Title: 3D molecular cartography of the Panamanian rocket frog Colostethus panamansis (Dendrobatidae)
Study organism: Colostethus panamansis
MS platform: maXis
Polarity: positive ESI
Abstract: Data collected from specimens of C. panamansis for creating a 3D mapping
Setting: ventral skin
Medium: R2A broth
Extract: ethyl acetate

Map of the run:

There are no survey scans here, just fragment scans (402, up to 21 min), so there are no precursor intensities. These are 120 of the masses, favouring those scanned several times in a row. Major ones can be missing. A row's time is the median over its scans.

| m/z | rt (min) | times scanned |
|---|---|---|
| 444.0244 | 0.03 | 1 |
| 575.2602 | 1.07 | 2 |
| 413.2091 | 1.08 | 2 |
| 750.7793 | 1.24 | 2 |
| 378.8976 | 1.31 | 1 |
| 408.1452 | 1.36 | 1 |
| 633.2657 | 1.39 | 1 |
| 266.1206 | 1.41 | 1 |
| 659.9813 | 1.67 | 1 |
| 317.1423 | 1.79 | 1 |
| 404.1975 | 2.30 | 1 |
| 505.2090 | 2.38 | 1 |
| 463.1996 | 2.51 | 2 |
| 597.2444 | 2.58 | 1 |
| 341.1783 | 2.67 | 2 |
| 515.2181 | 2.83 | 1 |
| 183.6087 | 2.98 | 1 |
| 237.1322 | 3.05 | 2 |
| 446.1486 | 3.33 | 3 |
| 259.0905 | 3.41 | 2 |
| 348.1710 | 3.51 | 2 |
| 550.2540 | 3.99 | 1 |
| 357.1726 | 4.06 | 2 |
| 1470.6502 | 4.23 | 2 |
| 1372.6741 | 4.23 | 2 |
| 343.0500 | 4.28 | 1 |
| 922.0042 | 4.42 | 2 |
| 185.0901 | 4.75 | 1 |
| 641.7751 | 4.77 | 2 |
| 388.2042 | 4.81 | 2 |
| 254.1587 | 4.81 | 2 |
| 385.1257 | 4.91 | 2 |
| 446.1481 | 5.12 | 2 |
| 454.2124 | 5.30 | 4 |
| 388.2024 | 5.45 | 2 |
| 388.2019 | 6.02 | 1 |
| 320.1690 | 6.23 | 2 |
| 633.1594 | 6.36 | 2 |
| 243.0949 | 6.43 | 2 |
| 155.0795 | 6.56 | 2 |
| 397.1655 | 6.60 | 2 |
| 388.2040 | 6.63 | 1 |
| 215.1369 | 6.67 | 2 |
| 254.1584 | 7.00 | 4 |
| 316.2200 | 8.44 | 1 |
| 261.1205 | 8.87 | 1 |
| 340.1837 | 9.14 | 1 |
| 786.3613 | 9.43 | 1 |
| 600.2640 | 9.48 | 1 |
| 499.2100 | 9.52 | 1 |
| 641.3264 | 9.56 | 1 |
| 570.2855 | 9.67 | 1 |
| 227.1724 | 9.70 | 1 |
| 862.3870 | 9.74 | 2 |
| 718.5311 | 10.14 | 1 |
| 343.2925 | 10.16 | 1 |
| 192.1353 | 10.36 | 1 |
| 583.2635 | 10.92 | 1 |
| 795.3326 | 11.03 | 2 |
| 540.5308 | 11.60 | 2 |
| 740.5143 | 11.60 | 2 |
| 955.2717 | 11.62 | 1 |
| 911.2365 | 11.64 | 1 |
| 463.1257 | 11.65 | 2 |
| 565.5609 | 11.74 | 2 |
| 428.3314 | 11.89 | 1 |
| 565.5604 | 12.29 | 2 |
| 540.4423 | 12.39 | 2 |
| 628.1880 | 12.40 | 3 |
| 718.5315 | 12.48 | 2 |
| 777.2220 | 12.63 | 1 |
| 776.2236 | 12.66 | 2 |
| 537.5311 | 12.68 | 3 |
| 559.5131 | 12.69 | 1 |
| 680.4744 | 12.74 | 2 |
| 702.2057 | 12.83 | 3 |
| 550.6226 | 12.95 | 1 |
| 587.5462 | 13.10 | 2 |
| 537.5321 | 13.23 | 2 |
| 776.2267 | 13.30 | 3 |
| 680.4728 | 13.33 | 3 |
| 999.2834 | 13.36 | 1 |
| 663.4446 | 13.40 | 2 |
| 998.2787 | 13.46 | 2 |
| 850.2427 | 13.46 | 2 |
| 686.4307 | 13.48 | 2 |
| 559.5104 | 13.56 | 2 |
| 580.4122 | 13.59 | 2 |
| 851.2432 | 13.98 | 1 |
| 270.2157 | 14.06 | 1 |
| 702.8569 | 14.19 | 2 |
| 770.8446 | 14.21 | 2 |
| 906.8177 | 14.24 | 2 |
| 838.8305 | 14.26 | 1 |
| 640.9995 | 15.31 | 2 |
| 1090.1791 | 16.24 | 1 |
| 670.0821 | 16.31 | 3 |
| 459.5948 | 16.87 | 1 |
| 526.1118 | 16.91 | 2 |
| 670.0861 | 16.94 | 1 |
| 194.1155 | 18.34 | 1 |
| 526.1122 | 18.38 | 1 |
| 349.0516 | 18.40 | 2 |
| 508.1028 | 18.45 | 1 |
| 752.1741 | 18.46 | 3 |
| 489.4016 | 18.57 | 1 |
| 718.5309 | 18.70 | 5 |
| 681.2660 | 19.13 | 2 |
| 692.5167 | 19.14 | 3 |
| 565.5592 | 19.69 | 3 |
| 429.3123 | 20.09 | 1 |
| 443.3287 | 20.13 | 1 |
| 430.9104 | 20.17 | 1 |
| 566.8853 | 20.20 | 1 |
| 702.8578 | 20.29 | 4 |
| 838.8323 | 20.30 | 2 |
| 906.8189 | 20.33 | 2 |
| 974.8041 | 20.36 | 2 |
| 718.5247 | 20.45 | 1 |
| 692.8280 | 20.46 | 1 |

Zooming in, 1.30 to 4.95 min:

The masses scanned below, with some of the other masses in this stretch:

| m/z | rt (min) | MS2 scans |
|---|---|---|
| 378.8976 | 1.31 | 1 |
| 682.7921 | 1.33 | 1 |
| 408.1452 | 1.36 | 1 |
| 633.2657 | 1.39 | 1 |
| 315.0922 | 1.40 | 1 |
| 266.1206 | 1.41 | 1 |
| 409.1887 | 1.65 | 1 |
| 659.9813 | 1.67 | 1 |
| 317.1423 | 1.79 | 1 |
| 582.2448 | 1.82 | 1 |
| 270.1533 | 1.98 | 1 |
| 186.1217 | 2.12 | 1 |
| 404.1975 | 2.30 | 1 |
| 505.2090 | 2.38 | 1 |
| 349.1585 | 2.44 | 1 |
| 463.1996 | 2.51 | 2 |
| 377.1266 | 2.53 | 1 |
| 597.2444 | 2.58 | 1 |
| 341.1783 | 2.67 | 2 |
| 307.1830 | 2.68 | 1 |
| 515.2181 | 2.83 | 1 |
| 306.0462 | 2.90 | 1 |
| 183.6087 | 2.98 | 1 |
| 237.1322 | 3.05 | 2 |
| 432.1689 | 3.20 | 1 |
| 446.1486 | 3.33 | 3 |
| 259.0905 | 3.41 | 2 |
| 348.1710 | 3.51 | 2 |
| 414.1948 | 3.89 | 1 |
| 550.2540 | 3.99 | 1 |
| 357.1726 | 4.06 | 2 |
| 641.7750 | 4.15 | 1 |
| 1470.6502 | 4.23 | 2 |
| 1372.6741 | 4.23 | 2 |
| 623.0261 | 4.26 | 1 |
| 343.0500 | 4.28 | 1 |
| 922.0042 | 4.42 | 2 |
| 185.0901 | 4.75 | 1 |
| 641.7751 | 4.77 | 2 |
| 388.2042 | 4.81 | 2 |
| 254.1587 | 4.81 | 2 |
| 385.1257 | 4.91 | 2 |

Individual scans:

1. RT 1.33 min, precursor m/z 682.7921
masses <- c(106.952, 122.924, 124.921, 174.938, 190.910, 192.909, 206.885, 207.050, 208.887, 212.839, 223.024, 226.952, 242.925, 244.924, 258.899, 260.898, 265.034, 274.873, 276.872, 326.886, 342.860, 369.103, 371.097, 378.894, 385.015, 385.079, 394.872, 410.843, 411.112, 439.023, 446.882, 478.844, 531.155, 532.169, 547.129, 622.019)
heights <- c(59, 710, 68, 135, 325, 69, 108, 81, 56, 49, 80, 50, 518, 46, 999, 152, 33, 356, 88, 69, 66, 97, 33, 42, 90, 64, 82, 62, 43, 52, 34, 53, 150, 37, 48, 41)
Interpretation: Likely inorganic or metal-containing ion. Estimated probability 0.80.

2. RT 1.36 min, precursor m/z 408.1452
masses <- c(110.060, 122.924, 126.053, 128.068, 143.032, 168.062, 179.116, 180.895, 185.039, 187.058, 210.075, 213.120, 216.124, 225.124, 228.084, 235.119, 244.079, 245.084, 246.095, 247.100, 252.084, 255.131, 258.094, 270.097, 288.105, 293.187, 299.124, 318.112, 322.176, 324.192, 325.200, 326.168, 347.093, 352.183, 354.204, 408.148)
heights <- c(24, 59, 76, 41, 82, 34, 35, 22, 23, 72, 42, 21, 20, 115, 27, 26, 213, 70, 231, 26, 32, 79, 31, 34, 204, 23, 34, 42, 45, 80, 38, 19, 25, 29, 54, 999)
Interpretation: Losses from the precursor: C6H10O5 to 246.095, C6H12O6 to 228.084.

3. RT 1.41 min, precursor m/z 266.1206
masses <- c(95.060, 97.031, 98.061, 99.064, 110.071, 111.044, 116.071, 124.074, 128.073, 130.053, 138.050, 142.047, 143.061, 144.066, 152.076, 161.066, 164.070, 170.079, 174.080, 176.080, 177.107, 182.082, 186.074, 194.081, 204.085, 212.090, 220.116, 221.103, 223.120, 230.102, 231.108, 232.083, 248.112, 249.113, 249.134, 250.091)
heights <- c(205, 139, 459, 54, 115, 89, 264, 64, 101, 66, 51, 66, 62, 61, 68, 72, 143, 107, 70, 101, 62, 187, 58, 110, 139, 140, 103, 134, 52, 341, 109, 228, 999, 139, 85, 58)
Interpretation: Losses from the precursor: H2O to 248.112, CH2O2 to 220.116, 3 H2O to 212.090. Formula candidates: C10H20NO7+ 0.77. If right, neutral C10H19NO7, [M+H]+. Under C10H20NO7+: assigned product ions: 250.091 C9H16NO7+, 248.112 C10H18NO6+, 232.083 C9H14NO6+, 230.102 C10H16NO5+, 223.120 C9H19O6+, 221.103 C9H17O6+, 220.116 C9H18NO5+, 212.090 C10H14NO4+, 204.085 C8H14NO5+, 194.081 C10H12NO3+, 182.082 C9H12NO3+, 170.079 C8H12NO3+, 164.070 C9H10NO2+, 144.066 C6H10NO3+, 124.074 C7H10NO+, 116.071 C5H10NO2+, 111.044 C6H7O2+, 98.061 C5H8NO+.

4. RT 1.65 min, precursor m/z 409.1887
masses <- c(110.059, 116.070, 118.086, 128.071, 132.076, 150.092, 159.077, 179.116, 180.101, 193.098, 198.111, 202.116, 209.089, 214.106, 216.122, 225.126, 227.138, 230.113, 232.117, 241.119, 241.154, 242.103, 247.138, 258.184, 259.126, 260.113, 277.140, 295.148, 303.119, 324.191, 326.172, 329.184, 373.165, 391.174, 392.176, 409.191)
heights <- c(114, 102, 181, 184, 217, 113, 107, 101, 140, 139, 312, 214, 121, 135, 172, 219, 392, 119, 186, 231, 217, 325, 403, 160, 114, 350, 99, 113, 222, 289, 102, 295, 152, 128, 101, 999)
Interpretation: Losses from the precursor: 2 H2O to 373.165, C6H10O5 to 247.138. Small ions: 118.086 C5H12NO2+, 116.070 C5H10NO2+. Formula candidates: C22H25N4O4+ 0.12.

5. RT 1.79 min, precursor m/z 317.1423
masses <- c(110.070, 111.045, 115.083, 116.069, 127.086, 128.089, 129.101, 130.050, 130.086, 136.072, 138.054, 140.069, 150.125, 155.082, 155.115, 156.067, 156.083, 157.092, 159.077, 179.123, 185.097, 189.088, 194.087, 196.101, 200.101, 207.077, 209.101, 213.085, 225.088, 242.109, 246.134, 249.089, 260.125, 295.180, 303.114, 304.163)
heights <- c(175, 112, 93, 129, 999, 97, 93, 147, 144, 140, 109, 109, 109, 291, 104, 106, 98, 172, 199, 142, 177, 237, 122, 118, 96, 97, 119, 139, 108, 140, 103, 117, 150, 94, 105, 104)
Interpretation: Losses from the precursor: C2H5NO2 to 242.109. Small ions: 116.069 C5H10NO2+.

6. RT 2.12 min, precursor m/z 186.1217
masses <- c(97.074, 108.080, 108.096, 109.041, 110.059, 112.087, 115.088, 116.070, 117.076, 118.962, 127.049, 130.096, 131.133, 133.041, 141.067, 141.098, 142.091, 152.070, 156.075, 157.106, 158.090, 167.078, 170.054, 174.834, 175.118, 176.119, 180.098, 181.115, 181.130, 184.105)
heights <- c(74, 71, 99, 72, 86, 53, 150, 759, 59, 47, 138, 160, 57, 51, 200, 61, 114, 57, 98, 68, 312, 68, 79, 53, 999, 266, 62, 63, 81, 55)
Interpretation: Losses from the precursor: C2H4 to 158.090, C3H9N to 127.049. Small ions: 130.096 C5H12N3O+, 116.070 C5H10NO2+.

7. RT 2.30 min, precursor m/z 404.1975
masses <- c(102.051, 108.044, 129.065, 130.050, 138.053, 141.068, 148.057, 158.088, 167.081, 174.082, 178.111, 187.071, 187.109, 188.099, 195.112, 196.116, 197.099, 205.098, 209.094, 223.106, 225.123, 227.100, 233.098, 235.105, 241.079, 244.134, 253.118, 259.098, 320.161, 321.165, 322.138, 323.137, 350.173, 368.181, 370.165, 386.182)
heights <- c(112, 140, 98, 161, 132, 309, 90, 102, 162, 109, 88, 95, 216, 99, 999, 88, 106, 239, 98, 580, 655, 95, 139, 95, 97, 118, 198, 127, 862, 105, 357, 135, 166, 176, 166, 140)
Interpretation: Formula candidates: C24H26N3O3+ 0.50.

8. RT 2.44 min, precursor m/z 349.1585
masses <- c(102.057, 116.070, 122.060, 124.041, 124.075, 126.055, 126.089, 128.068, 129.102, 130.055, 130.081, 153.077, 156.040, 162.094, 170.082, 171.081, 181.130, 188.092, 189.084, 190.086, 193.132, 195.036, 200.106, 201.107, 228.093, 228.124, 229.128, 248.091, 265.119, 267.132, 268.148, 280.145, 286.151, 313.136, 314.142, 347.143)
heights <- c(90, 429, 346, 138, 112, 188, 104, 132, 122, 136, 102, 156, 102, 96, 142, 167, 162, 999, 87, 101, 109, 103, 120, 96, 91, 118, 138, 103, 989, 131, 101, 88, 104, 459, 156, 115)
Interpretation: Losses from the precursor: 2 H2O to 313.136. Small ions: 116.070 C5H10NO2+.

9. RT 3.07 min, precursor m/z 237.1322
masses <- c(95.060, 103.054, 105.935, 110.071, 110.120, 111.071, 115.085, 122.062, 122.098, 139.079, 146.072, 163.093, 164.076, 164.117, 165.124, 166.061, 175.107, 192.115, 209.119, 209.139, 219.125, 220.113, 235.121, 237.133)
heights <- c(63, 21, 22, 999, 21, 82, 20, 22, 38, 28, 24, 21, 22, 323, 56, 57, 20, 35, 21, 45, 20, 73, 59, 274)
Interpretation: Likely formula C11H16N4O2 ([M+H]+, ion C11H17N4O2+). This scan alone may not settle the call. Estimated probability 0.77.
Fragment ions: 95.060 C5H7N2+ | 110.071 C5H8N3+ | 164.117 C9H14N3+ | 166.061 C7H8N3O2+ | 209.139 C10H17N4O+ | 237.133 C11H17N4O2+ precursor

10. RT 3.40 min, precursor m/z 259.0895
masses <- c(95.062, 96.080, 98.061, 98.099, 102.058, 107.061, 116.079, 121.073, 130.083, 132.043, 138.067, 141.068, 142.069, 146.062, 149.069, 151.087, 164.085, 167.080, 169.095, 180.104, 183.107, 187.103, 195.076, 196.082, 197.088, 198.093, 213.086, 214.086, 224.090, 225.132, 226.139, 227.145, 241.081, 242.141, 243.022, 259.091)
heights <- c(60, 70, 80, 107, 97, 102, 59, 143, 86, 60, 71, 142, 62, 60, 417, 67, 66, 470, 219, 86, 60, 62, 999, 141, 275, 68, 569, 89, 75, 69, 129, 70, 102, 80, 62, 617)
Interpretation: Likely formula C10H14N2O6 ([M+H]+, ion C10H15N2O6+). This scan alone may not settle the call. Estimated probability 0.74.
Fragment ions: 95.062 C5H7N2+ | 96.080 C6H10N+ | 98.061 C5H8NO+ | 107.061 C6H7N2+ | 132.043 C8H6NO+ | 146.062 C9H8NO+ | 151.087 C8H11N2O+ | 167.080 C8H11N2O2+ | 195.076 C9H11N2O3+ | 213.086 C9H13N2O4+ | 241.081 C10H13N2O5+ | 259.091 C10H15N2O6+ precursor

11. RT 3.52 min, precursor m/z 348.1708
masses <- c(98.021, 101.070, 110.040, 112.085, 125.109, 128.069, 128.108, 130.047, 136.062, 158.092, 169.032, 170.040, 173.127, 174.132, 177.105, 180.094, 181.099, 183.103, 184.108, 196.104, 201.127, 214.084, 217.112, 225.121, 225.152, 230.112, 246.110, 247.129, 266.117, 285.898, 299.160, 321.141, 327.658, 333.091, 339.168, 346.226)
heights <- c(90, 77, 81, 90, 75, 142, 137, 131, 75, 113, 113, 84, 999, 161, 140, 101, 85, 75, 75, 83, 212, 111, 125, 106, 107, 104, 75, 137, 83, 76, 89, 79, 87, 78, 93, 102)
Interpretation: Small ions: 125.109 C7H13N2+, 101.070 C4H9N2O+.

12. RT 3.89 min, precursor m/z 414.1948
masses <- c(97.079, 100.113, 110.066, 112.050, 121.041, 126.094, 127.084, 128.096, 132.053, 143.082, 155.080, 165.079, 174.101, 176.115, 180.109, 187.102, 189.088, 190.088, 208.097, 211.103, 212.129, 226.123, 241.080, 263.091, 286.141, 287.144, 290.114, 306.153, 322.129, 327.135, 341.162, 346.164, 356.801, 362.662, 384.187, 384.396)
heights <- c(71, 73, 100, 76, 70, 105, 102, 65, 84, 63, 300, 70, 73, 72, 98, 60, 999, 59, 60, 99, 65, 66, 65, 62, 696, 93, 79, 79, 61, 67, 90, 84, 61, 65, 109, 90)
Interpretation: Losses from the precursor: CH2O to 384.187. Small ions: 100.113 C6H14N+.

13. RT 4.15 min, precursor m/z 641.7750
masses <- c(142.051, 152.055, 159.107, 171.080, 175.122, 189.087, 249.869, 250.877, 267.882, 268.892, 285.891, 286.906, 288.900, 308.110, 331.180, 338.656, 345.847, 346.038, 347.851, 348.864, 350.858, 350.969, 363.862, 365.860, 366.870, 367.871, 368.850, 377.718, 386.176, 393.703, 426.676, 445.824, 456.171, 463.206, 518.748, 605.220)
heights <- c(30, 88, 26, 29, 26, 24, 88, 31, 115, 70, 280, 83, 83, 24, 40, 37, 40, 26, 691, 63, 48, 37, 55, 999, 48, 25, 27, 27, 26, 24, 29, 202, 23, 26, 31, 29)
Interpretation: Likely inorganic or metal-containing ion. Estimated probability 0.80.

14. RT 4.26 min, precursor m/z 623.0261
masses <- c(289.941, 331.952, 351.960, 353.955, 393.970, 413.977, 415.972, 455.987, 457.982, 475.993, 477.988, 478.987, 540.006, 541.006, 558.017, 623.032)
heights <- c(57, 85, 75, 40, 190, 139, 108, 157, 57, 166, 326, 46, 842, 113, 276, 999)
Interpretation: Likely inorganic or metal-containing ion. Estimated probability 0.80.

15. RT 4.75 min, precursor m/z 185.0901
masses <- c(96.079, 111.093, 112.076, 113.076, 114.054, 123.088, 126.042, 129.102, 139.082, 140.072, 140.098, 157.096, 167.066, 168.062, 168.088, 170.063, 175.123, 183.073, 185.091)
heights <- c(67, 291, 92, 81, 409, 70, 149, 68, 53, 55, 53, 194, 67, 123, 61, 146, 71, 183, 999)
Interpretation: Tentative composition C8H13N2O3+. This scan alone may not settle the call. Estimated probability 0.79.
Fragment ions: 96.079 C6H10N+ | 111.093 C6H11N2+ | 112.076 C6H10NO+ | 114.054 C5H8NO2+ | 129.102 C6H13N2O+ | 140.072 C7H10NO2+ | 157.096 C7H13N2O2+ | 185.091 C8H13N2O3+ precursor

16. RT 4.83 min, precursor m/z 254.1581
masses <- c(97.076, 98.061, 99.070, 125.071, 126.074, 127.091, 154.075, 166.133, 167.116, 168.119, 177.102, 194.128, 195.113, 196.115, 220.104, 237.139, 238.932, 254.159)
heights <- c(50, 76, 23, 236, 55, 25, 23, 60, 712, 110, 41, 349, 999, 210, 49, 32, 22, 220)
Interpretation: Tentatively Verpacamide A, NC(N)=NCCCC1NC(=O)C2CCCN2C1=O or a related isomer (C11H19N5O2, [M+H]+). Estimated probability 0.55. Class: Carboxylic acids and derivatives. This scan alone may not settle the call.
Fragment ions: 97.076 C5H9N2+ | 98.061 C5H8NO+ | 125.071 C6H9N2O+ | 166.133 C9H16N3+ | 177.102 C10H13N2O+ | 194.128 C10H16N3O+ | 195.113 C10H15N2O2+ | 254.159 C11H20N5O2+ precursor

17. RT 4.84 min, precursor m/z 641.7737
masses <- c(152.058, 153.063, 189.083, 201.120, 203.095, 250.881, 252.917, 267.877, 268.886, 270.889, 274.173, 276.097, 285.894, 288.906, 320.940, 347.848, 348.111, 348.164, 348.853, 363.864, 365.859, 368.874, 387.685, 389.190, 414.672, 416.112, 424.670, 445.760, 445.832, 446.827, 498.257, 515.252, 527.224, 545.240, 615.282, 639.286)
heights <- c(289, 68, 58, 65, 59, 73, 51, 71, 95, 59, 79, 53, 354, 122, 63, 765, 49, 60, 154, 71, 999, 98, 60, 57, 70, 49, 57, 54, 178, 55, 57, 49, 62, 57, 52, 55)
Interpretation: Likely inorganic or metal-containing ion. This scan alone may not settle the call. Estimated probability 0.65.

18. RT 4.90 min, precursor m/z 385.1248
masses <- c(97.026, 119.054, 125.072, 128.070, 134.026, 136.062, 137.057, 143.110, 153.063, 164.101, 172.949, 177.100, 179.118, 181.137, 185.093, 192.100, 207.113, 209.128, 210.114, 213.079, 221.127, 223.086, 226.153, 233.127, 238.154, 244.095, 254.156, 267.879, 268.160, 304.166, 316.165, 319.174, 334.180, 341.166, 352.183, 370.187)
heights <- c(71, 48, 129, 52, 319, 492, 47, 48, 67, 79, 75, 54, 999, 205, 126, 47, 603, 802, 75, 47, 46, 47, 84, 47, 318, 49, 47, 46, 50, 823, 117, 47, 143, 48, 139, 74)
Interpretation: [M+H]+ of C14H20N6O5S, probably S-adenosylhomocysteine, Nc1ncnc2c1ncn2C1OC(CSCCC(N)C(=O)O)C(O)C1O. Estimated probability 0.71.
Fragment ions: 119.054 C5H11OS+ | 125.072 C6H9N2O+ | 128.070 C6H10NO2+ | 134.026 C4H8NO2S+ | 179.118 C10H15N2O+ | 185.093 C8H13N2O3+ | 207.113 C11H15N2O2+ | 209.128 C11H17N2O2+ | 223.086 C6H15N4O3S+ | 226.153 C11H20N3O2+ | 238.154 C12H20N3O2+
Chance of each structure for C14H20N6O5S [M+H]+: S-adenosylhomocysteine, Nc1ncnc2c1ncn2C1OC(CSCCC(N)C(=O)O)C(O)C1O: 0.71 | not listed: 0.29

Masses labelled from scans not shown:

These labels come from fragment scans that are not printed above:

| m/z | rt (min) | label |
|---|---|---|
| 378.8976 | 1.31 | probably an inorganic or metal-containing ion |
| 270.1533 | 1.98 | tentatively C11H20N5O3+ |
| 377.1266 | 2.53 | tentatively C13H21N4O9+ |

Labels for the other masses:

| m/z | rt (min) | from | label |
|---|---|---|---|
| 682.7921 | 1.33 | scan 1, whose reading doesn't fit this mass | unknown |
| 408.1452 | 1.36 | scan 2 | unknown |
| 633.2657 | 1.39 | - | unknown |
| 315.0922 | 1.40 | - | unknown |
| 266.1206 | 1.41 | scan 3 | unknown |
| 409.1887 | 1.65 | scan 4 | unknown |
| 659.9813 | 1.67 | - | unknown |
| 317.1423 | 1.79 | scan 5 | unknown |
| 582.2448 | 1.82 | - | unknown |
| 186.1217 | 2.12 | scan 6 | unknown |
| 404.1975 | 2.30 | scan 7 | unknown |
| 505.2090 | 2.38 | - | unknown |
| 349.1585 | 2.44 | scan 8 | unknown |
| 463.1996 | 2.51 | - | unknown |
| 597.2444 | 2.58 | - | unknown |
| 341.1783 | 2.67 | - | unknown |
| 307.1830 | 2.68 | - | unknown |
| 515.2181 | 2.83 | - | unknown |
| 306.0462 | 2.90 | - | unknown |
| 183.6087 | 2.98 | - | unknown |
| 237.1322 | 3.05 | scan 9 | probably C11H16N4O2 [M+H]+ |
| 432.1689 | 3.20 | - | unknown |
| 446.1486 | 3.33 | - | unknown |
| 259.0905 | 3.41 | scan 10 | probably C10H14N2O6 [M+H]+ |
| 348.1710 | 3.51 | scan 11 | unknown |
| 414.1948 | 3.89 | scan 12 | unknown |
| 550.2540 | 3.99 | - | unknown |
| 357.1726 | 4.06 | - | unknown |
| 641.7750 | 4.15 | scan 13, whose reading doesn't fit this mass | unknown |
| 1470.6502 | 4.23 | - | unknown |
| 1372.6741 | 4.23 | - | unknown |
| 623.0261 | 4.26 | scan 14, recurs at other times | probably an inorganic or metal-containing ion (perhaps background, or a peak's tail) |
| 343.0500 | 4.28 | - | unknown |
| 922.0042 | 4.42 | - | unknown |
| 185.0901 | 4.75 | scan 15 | tentatively C8H13N2O3+ |
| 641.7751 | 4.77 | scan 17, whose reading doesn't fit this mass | unknown |
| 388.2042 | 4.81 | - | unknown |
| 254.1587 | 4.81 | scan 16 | tentatively Verpacamide A or an isomer, C11H19N5O2 [M+H]+ |
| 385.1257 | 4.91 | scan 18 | likely S-adenosylhomocysteine, C14H20N6O5S [M+H]+ |